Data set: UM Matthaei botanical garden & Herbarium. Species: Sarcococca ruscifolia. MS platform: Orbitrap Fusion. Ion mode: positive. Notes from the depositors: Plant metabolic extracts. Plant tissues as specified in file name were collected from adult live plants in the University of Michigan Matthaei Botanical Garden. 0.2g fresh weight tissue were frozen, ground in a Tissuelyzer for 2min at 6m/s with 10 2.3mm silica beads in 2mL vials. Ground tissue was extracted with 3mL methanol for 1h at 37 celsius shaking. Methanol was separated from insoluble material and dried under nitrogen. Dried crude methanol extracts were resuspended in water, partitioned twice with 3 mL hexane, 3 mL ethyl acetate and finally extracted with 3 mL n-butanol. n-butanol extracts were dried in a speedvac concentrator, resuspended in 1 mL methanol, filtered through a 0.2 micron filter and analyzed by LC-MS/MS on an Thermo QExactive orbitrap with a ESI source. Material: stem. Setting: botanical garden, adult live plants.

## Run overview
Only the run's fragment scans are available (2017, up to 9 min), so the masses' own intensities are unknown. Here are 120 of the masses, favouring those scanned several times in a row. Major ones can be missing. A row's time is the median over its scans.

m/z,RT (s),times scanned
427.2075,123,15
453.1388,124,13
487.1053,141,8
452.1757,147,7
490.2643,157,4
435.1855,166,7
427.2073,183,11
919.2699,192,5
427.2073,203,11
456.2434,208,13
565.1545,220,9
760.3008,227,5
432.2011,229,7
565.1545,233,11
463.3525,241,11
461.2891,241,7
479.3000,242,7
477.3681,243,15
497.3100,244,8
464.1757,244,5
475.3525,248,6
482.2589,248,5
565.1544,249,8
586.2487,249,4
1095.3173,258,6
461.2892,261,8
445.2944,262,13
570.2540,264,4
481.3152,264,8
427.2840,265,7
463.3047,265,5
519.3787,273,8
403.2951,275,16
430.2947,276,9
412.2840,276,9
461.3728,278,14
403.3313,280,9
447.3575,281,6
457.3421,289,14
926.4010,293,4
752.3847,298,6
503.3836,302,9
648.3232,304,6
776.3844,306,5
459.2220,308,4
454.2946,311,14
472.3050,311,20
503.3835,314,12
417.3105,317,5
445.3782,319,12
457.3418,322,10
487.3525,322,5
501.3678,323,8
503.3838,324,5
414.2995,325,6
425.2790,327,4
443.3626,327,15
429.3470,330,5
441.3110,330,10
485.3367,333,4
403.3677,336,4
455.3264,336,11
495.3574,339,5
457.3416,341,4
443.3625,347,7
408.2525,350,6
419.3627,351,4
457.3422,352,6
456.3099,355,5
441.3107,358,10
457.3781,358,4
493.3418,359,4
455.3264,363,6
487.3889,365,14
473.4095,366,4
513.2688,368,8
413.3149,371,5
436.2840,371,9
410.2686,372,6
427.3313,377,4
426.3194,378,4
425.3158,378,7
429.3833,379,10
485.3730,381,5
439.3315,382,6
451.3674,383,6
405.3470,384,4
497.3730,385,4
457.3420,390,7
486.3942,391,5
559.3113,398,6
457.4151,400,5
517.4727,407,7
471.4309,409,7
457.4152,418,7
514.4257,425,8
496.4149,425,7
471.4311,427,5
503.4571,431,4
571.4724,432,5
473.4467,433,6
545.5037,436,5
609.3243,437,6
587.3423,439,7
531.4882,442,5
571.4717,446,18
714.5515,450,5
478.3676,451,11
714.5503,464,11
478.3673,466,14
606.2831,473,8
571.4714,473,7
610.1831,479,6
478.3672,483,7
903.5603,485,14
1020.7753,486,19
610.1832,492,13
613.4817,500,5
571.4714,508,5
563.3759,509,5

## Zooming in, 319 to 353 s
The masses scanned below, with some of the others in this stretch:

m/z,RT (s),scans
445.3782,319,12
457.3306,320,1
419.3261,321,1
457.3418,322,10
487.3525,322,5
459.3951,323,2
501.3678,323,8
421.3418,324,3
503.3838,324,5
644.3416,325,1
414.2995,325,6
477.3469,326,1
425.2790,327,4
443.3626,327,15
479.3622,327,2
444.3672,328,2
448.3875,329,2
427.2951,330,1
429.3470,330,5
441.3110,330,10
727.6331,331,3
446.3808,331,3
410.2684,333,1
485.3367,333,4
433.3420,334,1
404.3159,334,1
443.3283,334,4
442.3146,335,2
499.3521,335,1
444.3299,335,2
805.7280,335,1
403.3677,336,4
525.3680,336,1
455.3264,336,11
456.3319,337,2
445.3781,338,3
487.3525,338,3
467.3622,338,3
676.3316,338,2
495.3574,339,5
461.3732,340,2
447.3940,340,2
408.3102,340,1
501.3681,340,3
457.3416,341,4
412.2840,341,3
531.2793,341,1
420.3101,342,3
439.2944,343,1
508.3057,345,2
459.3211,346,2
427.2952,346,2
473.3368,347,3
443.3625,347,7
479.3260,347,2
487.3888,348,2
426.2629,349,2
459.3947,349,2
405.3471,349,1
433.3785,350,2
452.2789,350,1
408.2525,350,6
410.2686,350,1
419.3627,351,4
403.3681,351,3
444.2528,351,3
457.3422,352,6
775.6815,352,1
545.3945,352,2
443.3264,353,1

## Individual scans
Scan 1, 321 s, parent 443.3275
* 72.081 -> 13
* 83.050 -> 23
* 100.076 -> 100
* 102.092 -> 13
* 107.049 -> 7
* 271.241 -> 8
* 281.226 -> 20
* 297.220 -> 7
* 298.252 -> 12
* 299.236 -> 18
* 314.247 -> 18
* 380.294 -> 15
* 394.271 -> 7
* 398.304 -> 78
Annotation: Formula candidates: C27H43N2O3+ 0.12. By mass alone: 107.049 C7H7O+, 102.092 C5H12NO+, 100.076 C5H10NO+, 83.050 C5H7O+.

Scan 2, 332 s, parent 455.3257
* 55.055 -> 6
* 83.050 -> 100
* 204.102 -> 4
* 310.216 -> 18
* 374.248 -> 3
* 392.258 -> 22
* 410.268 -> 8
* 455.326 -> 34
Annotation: Ion C28H43N2O3+, likely [M+H]+ of C28H42N2O3; structure open. Confidence 0.86. Class: Steroids and steroid derivatives.
Peak formulas, by exact mass:
  455.326: C28H43N2O3+ (precursor)
  410.268: C26H36NO3+ (loss of C2H7N)
  392.258: C26H34NO2+
  310.216: C21H28NO+
  204.102: C12H14NO2+
  83.050: C5H7O+
  55.055: C4H7+

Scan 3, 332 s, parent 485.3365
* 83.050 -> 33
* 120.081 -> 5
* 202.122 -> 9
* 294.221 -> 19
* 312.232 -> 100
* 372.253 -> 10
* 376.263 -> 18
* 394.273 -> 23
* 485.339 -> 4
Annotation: Best ion formula, uncertain: C29H45N2O4+. Confidence 0.81.
Peak formulas, by exact mass:
  485.339: C29H45N2O4+ (precursor)
  394.273: C26H36NO2+ (loss of C3H9NO2)
  376.263: C26H34NO+
  372.253: C23H34NO3+
  312.232: C21H30NO+
  294.221: C21H28N+
  202.122: C13H16NO+
  120.081: C8H10N+
  83.050: C5H7O+

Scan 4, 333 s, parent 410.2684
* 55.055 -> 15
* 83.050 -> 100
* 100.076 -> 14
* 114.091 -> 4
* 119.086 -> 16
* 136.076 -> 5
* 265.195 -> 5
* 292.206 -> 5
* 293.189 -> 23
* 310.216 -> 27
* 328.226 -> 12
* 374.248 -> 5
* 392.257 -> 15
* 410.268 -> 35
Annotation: Ion formula C26H36NO3+; adduct and structure open. Confidence 0.98.
Peak formulas, by exact mass:
  410.268: C26H36NO3+ (precursor)
  374.248: C26H32NO+ (loss of 2 H2O)
  328.226: C21H30NO2+ (loss of C5H6O)
  310.216: C21H28NO+
  293.189: C21H25O+
  292.206: C21H26N+
  265.195: C20H25+
  136.076: C8H10NO+
  119.086: C9H11+
  114.091: C6H12NO+
  100.076: C5H10NO+
  83.050: C5H7O+
  55.055: C4H7+

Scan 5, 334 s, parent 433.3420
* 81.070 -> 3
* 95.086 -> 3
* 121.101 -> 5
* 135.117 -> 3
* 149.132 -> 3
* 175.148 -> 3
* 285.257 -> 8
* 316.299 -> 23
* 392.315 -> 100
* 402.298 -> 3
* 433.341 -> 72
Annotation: Best ion formula, uncertain: C26H45N2O3+. Confidence 0.60.
Peak formulas, by exact mass:
  433.341: C26H45N2O3+ (precursor)
  392.315: C24H42NO3+ (loss of C2H3N)
  316.299: C22H38N+
  285.257: C21H33+
  121.101: C9H13+

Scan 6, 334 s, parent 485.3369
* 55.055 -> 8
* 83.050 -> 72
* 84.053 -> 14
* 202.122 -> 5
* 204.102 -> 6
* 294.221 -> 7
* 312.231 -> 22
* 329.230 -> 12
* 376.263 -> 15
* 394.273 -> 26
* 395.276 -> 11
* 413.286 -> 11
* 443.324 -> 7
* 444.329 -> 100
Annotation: Best ion formula, uncertain: C29H45N2O4+. This scan alone may not settle the call.

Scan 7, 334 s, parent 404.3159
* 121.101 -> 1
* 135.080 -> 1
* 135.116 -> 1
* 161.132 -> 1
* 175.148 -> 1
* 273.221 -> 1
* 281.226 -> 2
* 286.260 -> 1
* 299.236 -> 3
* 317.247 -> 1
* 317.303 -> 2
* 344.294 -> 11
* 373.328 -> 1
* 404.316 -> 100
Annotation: Ion C25H42NO3+, likely [M+H]+ of C25H41NO3; structure open. Confidence 0.74. Class: Steroids and steroid derivatives.
Peak formulas, by exact mass:
  404.316: C25H42NO3+ (precursor)
  344.294: C23H38NO+ (loss of C2H4O2)
  317.247: C21H33O2+ (loss of C4H9NO)
  299.236: C21H31O+
  273.221: C19H29O+
  175.148: C13H19+
  161.132: C12H17+
  135.116: C10H15+
  135.080: C9H11O+
  121.101: C9H13+

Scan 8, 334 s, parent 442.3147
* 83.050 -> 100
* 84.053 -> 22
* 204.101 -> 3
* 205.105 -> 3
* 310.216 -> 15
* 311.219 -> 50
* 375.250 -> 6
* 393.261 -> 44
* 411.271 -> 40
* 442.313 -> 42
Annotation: Ion formula C27H41N2O3+; adduct and structure open. The selected precursor is its M+1 isotope peak.

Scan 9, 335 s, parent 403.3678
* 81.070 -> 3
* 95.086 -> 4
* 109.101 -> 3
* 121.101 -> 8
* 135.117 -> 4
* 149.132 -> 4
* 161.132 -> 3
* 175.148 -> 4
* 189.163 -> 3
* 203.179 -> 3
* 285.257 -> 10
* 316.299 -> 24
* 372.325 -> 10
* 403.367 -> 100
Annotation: Ion C26H47N2O+, likely [M+H]+ of C26H46N2O; structure open. Confidence 0.98. Class: Steroids and steroid derivatives.
Candidates for C26H46N2O [M+H]+, with the chance of each:
  isosarcodine, CC(=O)N(C)C1CCC2(C)C(CCC3C2CCC2(C)C3CCC2C(C)N(C)C)C1, p=0.13
  Epipachysamine a, CC(=O)N(C)C(C)C1CCC2C3CCC4CC(N(C)C)CCC4(C)C3CCC21C, p=0.06
  not listed, p=0.81
Peak formulas, by exact mass:
  403.367: C26H47N2O+ (precursor)
  372.325: C25H42NO+ (loss of CH5N)
  316.299: C22H38N+ (loss of C4H9NO)
  285.257: C21H33+
  203.179: C15H23+
  189.163: C14H21+
  175.148: C13H19+
  161.132: C12H17+
  149.132: C11H17+
  135.117: C10H15+
  121.101: C9H13+
  109.101: C8H13+
  95.086: C7H11+
  81.070: C6H9+

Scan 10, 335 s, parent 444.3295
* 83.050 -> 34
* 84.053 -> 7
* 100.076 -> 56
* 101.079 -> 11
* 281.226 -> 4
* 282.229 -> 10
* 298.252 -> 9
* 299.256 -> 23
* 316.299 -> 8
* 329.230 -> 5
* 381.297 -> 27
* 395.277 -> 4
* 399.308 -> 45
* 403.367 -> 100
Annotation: Losses from the precursor: CH3NO to 399.308. By mass alone: 100.076 C5H10NO+, 83.050 C5H7O+.

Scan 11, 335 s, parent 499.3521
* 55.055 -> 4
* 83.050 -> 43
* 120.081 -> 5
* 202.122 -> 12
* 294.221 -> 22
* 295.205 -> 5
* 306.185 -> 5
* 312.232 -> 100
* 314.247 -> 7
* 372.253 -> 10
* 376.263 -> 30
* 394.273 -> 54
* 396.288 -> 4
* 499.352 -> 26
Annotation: Ion C30H47N2O4+, likely [M+H]+ of C30H46N2O4; structure open. Confidence 0.80. Class: Steroids and steroid derivatives.
Peak formulas, by exact mass:
  499.352: C30H47N2O4+ (precursor)
  394.273: C26H36NO2+
  372.253: C23H34NO3+
  314.247: C21H32NO+
  312.232: C21H30NO+
  295.205: C21H27O+
  294.221: C21H28N+
  202.122: C13H16NO+
  120.081: C8H10N+
  83.050: C5H7O+
  55.055: C4H7+

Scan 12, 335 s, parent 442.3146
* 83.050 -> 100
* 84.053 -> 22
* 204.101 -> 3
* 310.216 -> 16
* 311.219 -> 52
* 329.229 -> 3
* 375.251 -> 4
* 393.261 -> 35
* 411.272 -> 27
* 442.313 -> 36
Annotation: Ion formula C27H41N2O3+; adduct and structure open. The selected precursor is its M+1 isotope peak.

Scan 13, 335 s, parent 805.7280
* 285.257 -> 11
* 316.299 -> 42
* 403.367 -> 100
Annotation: Appears at about the same time as scan 9, and the two masses fit one molecule, C26H46N2O, as [M+H]+ there and [2M+H]+ here. The ion is then C52H93N4O2+.
Peak formulas, by exact mass:
  403.367: C26H47N2O+
  316.299: C22H38N+
  285.257: C21H33+

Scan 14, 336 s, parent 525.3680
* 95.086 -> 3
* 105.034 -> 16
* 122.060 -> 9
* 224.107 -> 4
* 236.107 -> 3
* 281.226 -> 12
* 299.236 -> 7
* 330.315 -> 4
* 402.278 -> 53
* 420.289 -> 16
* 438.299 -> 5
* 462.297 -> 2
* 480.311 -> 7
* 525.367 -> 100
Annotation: Ion C32H49N2O4+, likely [M+H]+ of C32H48N2O4; structure open. Confidence 0.81.
Candidates for C32H48N2O4 [M+H]+, with the chance of each:
  CC(=O)OC1C(NC(=O)c2ccccc2)C(O)CC2(C)C3CCC4(C)C(CCC4C(C)N(C)C)C3CCC12, p=0.21
  not listed, p=0.79
Peak formulas, by exact mass:
  525.367: C32H49N2O4+ (precursor)
  480.311: C30H42NO4+ (loss of C2H7N)
  420.289: C28H38NO2+
  330.315: C23H40N+
  299.236: C21H31O+
  281.226: C21H29+
  236.107: C16H14NO+
  224.107: C15H14NO+
  122.060: C7H8NO+
  105.034: C7H5O+
  95.086: C7H11+

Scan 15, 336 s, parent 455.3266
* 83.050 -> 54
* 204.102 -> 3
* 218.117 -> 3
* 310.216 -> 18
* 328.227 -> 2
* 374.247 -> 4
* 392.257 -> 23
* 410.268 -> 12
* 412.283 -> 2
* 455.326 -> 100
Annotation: Ion C28H43N2O3+, likely [M+H]+ of C28H42N2O3; structure open. Confidence 0.86. Class: Steroids and steroid derivatives.
Peak formulas, by exact mass:
  455.326: C28H43N2O3+ (precursor)
  410.268: C26H36NO3+ (loss of C2H7N)
  392.257: C26H34NO2+
  374.247: C26H32NO+
  310.216: C21H28NO+
  218.117: C13H16NO2+
  204.102: C12H14NO2+
  83.050: C5H7O+

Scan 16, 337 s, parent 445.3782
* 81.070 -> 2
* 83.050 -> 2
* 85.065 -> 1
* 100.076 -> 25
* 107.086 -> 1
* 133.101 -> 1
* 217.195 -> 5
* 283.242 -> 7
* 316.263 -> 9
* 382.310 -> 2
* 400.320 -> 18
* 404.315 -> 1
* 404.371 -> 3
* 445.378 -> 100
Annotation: Ion C28H49N2O2+, likely [M+H]+ of C28H48N2O2; structure open. Confidence 0.96. Class: Steroids and steroid derivatives.
Peak formulas, by exact mass:
  445.378: C28H49N2O2+ (precursor)
  400.320: C26H42NO2+ (loss of C2H7N)
  382.310: C26H40NO+
  316.263: C21H34NO+
  283.242: C21H31+
  217.195: C16H25+
  133.101: C10H13+
  107.086: C8H11+
  100.076: C5H10NO+
  85.065: C5H9O+
  83.050: C5H7O+
  81.070: C6H9+

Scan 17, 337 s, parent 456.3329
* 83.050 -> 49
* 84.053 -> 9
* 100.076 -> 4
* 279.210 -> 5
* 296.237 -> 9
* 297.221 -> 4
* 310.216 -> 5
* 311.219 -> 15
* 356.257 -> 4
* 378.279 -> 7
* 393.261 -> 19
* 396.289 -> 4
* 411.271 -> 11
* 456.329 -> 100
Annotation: By mass alone: 100.076 C5H10NO+, 83.050 C5H7O+.

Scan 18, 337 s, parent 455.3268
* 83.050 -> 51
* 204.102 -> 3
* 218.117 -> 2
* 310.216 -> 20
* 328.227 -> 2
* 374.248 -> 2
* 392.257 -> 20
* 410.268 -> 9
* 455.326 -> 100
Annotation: Ion C28H43N2O3+, likely [M+H]+ of C28H42N2O3; structure open. Confidence 0.86. Class: Steroids and steroid derivatives.
Peak formulas, by exact mass:
  455.326: C28H43N2O3+ (precursor)
  410.268: C26H36NO3+ (loss of C2H7N)
  392.257: C26H34NO2+
  374.248: C26H32NO+
  310.216: C21H28NO+
  204.102: C12H14NO2+
  83.050: C5H7O+

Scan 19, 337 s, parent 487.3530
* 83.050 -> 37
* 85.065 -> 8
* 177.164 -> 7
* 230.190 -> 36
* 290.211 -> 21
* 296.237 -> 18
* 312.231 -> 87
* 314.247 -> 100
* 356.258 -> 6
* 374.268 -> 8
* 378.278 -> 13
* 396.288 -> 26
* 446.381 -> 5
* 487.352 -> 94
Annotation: Ion C29H47N2O4+, likely [M+H]+ of C29H46N2O4; structure open. Confidence 0.71. Class: Steroids and steroid derivatives.
Peak formulas, by exact mass:
  487.352: C29H47N2O4+ (precursor)
  396.288: C26H38NO2+ (loss of C3H9NO2)
  378.278: C26H36NO+
  374.268: C23H36NO3+
  356.258: C23H34NO2+
  314.247: C21H32NO+
  312.231: C21H30NO+
  296.237: C21H30N+
  290.211: C18H28NO2+
  230.190: C16H24N+
  177.164: C13H21+
  85.065: C5H9O+
  83.050: C5H7O+

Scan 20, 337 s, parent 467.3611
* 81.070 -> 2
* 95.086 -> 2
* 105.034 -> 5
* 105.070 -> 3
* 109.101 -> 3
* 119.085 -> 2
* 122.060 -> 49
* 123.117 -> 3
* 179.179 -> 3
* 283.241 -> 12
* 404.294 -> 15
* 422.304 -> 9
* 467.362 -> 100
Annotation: Ion C28H48N2NaO2+, likely [M+Na]+ of C28H48N2O2; structure open. Confidence 0.86. Class: Steroids and steroid derivatives. Another ion of the same compound would help confirm this.
Peak formulas, by exact mass:
  467.362: C28H48N2NaO2+ (precursor)
  283.241: C21H31+
  179.179: C13H23+
  123.117: C9H15+
  122.060: C7H8NO+
  109.101: C8H13+
  105.070: C8H9+
  105.034: C7H5O+
  95.086: C7H11+
  81.070: C6H9+

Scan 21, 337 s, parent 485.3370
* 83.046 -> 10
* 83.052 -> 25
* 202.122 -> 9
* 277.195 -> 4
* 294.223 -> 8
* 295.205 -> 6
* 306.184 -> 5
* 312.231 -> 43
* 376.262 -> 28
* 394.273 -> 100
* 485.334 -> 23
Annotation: Best ion formula, uncertain: C29H45N2O4+. Confidence 0.81.
Peak formulas, by exact mass:
  485.334: C29H45N2O4+ (precursor)
  394.273: C26H36NO2+ (loss of C3H9NO2)
  376.262: C26H34NO+
  312.231: C21H30NO+
  295.205: C21H27O+
  277.195: C21H25+
  202.122: C13H16NO+

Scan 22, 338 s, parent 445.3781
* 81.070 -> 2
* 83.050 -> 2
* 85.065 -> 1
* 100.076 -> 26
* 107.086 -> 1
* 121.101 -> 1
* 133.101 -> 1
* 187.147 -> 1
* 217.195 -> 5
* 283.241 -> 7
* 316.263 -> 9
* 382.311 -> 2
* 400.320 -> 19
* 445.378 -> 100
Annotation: Ion C28H49N2O2+, likely [M+H]+ of C28H48N2O2; structure open. Confidence 0.96. Class: Steroids and steroid derivatives.
Peak formulas, by exact mass:
  445.378: C28H49N2O2+ (precursor)
  400.320: C26H42NO2+ (loss of C2H7N)
  382.311: C26H40NO+
  316.263: C21H34NO+
  283.241: C21H31+
  217.195: C16H25+
  100.076: C5H10NO+
  83.050: C5H7O+
  81.070: C6H9+

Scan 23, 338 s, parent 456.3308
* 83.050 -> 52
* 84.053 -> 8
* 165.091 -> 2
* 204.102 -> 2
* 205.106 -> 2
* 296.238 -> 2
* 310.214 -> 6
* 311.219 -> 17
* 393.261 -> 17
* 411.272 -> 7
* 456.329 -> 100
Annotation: Best ion formula, uncertain: C28H43N2O3+. The selected precursor is its M+1 isotope peak.

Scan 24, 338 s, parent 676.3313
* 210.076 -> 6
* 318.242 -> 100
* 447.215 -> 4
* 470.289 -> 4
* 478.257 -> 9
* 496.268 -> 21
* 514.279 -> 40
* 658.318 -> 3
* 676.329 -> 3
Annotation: Formula candidates: C35H50NO12+ 0.85. Top candidate: [M+H]+ of C35H49NO12. Assuming C35H50NO12+: fragments: 514.279 C29H40NO7+, 496.268 C29H38NO6+, 478.257 C29H36NO5+, 318.242 C20H32NO2+, 210.076 C10H12NO4+. Losses from the precursor: C6H10O5 to 514.279, C6H12O6 to 496.268.

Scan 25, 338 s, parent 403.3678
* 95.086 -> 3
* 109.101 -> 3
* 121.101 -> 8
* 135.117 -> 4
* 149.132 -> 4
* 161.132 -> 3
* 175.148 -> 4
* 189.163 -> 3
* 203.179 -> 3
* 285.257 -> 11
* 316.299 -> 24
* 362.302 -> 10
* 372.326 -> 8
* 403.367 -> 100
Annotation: Ion C26H47N2O+, likely [M+H]+ of C26H46N2O; structure open. Confidence 0.97.
Candidates for C26H46N2O [M+H]+, with the chance of each:
  isosarcodine, CC(=O)N(C)C1CCC2(C)C(CCC3C2CCC2(C)C3CCC2C(C)N(C)C)C1, p=0.13
  Epipachysamine a, CC(=O)N(C)C(C)C1CCC2C3CCC4CC(N(C)C)CCC4(C)C3CCC21C, p=0.06
  not listed, p=0.81
Peak formulas, by exact mass:
  403.367: C26H47N2O+ (precursor)
  372.326: C25H42NO+ (loss of CH5N)
  316.299: C22H38N+ (loss of C4H9NO)
  285.257: C21H33+
  203.179: C15H23+
  189.163: C14H21+
  175.148: C13H19+
  161.132: C12H17+
  149.132: C11H17+
  135.117: C10H15+
  121.101: C9H13+
  109.101: C8H13+
  95.086: C7H11+

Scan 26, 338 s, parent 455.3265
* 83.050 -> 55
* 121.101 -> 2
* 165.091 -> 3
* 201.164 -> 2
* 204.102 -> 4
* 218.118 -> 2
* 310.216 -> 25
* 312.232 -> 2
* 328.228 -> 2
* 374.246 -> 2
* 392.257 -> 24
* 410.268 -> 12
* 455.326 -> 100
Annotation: Ion C28H43N2O3+, likely [M+H]+ of C28H42N2O3; structure open. Confidence 0.86.
Peak formulas, by exact mass:
  455.326: C28H43N2O3+ (precursor)
  410.268: C26H36NO3+ (loss of C2H7N)
  392.257: C26H34NO2+
  312.232: C21H30NO+
  310.216: C21H28NO+
  204.102: C12H14NO2+
  165.091: C10H13O2+
  121.101: C9H13+
  83.050: C5H7O+

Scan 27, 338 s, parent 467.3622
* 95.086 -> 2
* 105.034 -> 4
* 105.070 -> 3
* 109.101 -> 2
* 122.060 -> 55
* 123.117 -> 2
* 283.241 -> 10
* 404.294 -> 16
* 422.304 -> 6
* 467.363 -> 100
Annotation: Best ion formula, uncertain: C30H47N2O2+. Confidence 0.52.
Peak formulas, by exact mass:
  467.363: C30H47N2O2+ (precursor)
  422.304: C28H40NO2+ (loss of C2H7N)
  404.294: C28H38NO+
  283.241: C21H31+
  122.060: C7H8NO+
  109.101: C8H13+
  105.070: C8H9+
  105.034: C7H5O+

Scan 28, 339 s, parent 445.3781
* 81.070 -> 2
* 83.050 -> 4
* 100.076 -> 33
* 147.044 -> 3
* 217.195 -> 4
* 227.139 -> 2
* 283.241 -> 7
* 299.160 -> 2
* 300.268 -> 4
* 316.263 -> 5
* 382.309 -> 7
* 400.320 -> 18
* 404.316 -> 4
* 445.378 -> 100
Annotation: Ion C28H49N2O2+, likely [M+H]+ of C28H48N2O2; structure open. Confidence 0.93. Class: Steroids and steroid derivatives.
Peak formulas, by exact mass:
  445.378: C28H49N2O2+ (precursor)
  400.320: C26H42NO2+ (loss of C2H7N)
  316.263: C21H34NO+
  300.268: C21H34N+
  283.241: C21H31+
  217.195: C16H25+
  147.044: C9H7O2+
  100.076: C5H10NO+
  83.050: C5H7O+
  81.070: C6H9+

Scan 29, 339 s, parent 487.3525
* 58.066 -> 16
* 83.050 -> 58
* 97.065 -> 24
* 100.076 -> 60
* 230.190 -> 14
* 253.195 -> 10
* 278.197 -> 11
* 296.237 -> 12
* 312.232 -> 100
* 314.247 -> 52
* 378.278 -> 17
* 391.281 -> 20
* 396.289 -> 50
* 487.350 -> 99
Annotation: Best ion formula, uncertain: C29H47N2O4+. Confidence 0.71.
Peak formulas, by exact mass:
  487.350: C29H47N2O4+ (precursor)
  396.289: C26H38NO2+ (loss of C3H9NO2)
  378.278: C26H36NO+
  314.247: C21H32NO+
  312.232: C21H30NO+
  296.237: C21H30N+
  253.195: C19H25+
  230.190: C16H24N+
  100.076: C5H10NO+
  97.065: C6H9O+
  83.050: C5H7O+
  58.066: C3H8N+

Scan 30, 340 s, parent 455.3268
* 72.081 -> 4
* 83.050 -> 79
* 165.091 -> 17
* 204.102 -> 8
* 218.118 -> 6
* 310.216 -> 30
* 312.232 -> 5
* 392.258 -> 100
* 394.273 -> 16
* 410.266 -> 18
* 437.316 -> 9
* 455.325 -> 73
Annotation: Ion C28H43N2O3+, likely [M+H]+ of C28H42N2O3; structure open. Confidence 0.85. Class: Steroids and steroid derivatives.
Peak formulas, by exact mass:
  455.325: C28H43N2O3+ (precursor)
  437.316: C28H41N2O2+ (loss of H2O)
  394.273: C26H36NO2+ (loss of C2H7NO)
  392.258: C26H34NO2+
  312.232: C21H30NO+
  310.216: C21H28NO+
  218.118: C13H16NO2+
  204.102: C12H14NO2+
  165.091: C10H13O2+
  83.050: C5H7O+
  72.081: C4H10N+

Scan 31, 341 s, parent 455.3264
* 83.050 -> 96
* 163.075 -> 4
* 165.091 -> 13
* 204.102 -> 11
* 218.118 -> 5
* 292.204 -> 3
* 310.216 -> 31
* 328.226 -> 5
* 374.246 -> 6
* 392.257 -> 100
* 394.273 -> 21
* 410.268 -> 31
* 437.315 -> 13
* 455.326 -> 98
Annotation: Ion C28H43N2O3+, likely [M+H]+ of C28H42N2O3; structure open. Confidence 0.85. Class: Steroids and steroid derivatives.
Peak formulas, by exact mass:
  455.326: C28H43N2O3+ (precursor)
  437.315: C28H41N2O2+ (loss of H2O)
  410.268: C26H36NO3+ (loss of C2H7N)
  394.273: C26H36NO2+ (loss of C2H7NO)
  392.257: C26H34NO2+
  310.216: C21H28NO+
  218.118: C13H16NO2+
  204.102: C12H14NO2+
  165.091: C10H13O2+
  83.050: C5H7O+

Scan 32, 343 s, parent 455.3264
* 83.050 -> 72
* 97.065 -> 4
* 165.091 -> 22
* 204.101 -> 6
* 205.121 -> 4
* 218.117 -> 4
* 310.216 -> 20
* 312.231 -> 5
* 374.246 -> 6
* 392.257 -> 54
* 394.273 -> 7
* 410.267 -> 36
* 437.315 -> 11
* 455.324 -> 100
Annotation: Ion C28H43N2O3+, likely [M+H]+ of C28H42N2O3; structure open. Confidence 0.85. Class: Steroids and steroid derivatives.
Peak formulas, by exact mass:
  455.324: C28H43N2O3+ (precursor)
  437.315: C28H41N2O2+ (loss of H2O)
  394.273: C26H36NO2+ (loss of C2H7NO)
  392.257: C26H34NO2+
  312.231: C21H30NO+
  310.216: C21H28NO+
  218.117: C13H16NO2+
  204.101: C12H14NO2+
  165.091: C10H13O2+
  97.065: C6H9O+
  83.050: C5H7O+

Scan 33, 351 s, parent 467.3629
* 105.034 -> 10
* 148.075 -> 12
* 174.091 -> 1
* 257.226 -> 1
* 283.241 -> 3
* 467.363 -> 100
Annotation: Best ion formula, uncertain: C30H47N2O2+. Confidence 0.89. Class: Steroids and steroid derivatives.
Candidates for C30H46N2O2 [M+H]+, with the chance of each:
  CC(C1CCC2C3CCC4C(O)C(NC(=O)c5ccccc5)CCC4(C)C3CCC21C)N(C)C, p=0.37
  CC(C1CCC2C3CCC4CC(NC(=O)c5ccccc5)C(O)CC4(C)C3CCC21C)N(C)C, p=0.08
  not listed, p=0.55
Peak formulas, by exact mass:
  467.363: C30H47N2O2+ (precursor)
  283.241: C21H31+
  257.226: C19H29+
  174.091: C11H12NO+
  148.075: C9H10NO+
  105.034: C7H5O+

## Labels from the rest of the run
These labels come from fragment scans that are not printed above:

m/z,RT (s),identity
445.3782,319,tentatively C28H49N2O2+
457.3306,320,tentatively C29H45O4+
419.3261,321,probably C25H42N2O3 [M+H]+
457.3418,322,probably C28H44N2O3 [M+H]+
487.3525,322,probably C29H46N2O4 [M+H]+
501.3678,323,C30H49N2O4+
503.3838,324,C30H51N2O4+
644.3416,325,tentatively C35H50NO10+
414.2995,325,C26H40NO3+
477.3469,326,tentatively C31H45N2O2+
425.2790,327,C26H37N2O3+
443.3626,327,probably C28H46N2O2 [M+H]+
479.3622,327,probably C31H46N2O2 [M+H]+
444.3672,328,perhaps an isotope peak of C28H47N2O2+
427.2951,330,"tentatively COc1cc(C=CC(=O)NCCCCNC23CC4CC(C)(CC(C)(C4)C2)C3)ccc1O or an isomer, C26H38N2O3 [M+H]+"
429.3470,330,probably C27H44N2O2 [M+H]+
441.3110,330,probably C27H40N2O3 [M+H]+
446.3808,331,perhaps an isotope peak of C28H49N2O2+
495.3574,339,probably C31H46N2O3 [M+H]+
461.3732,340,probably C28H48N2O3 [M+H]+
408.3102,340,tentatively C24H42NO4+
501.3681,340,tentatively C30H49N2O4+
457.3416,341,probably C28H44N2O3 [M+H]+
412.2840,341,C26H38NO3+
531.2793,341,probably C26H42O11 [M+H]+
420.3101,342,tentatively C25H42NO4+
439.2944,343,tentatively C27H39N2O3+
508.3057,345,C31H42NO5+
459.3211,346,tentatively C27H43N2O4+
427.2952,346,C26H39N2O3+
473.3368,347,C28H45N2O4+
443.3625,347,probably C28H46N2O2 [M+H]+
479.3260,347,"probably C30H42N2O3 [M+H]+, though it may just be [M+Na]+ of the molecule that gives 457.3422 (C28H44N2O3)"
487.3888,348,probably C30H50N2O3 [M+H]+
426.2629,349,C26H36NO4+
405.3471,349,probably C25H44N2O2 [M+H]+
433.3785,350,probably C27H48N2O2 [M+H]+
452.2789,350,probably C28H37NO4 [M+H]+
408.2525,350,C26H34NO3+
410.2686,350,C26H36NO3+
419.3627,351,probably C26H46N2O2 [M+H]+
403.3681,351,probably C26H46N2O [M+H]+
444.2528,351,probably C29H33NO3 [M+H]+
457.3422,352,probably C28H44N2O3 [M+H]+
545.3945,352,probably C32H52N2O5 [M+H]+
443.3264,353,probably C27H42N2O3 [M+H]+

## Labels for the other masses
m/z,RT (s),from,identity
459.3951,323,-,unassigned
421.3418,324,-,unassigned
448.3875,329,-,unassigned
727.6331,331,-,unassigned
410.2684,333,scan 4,C26H36NO3+
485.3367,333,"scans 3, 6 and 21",tentatively C29H45N2O4+
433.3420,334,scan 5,tentatively C26H45N2O3+
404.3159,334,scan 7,probably C25H41NO3 [M+H]+
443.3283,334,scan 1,unassigned
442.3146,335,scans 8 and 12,perhaps an isotope peak of C27H41N2O3+
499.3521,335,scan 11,probably C30H46N2O4 [M+H]+
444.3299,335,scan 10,unassigned
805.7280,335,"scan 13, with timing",probably [2M+H]+ of the molecule that gives 403.3677 (C26H46N2O)
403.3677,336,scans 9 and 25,probably C26H46N2O [M+H]+
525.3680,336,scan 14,probably C32H48N2O4 [M+H]+
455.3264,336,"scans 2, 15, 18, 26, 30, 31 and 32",probably C28H42N2O3 [M+H]+
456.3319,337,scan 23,perhaps an isotope peak of C28H43N2O3+
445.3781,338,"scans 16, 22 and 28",probably C28H48N2O2 [M+H]+
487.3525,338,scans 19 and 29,probably C29H46N2O4 [M+H]+
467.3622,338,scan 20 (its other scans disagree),probably C28H48N2O2 [M+Na]+
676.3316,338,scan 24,unassigned
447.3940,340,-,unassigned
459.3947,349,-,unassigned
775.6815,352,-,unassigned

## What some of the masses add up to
- At 336 s, 2 masses probably come from one molecule, C26H46N2O: 403.3677 [M+H]+ and 805.7280 [2M+H]+.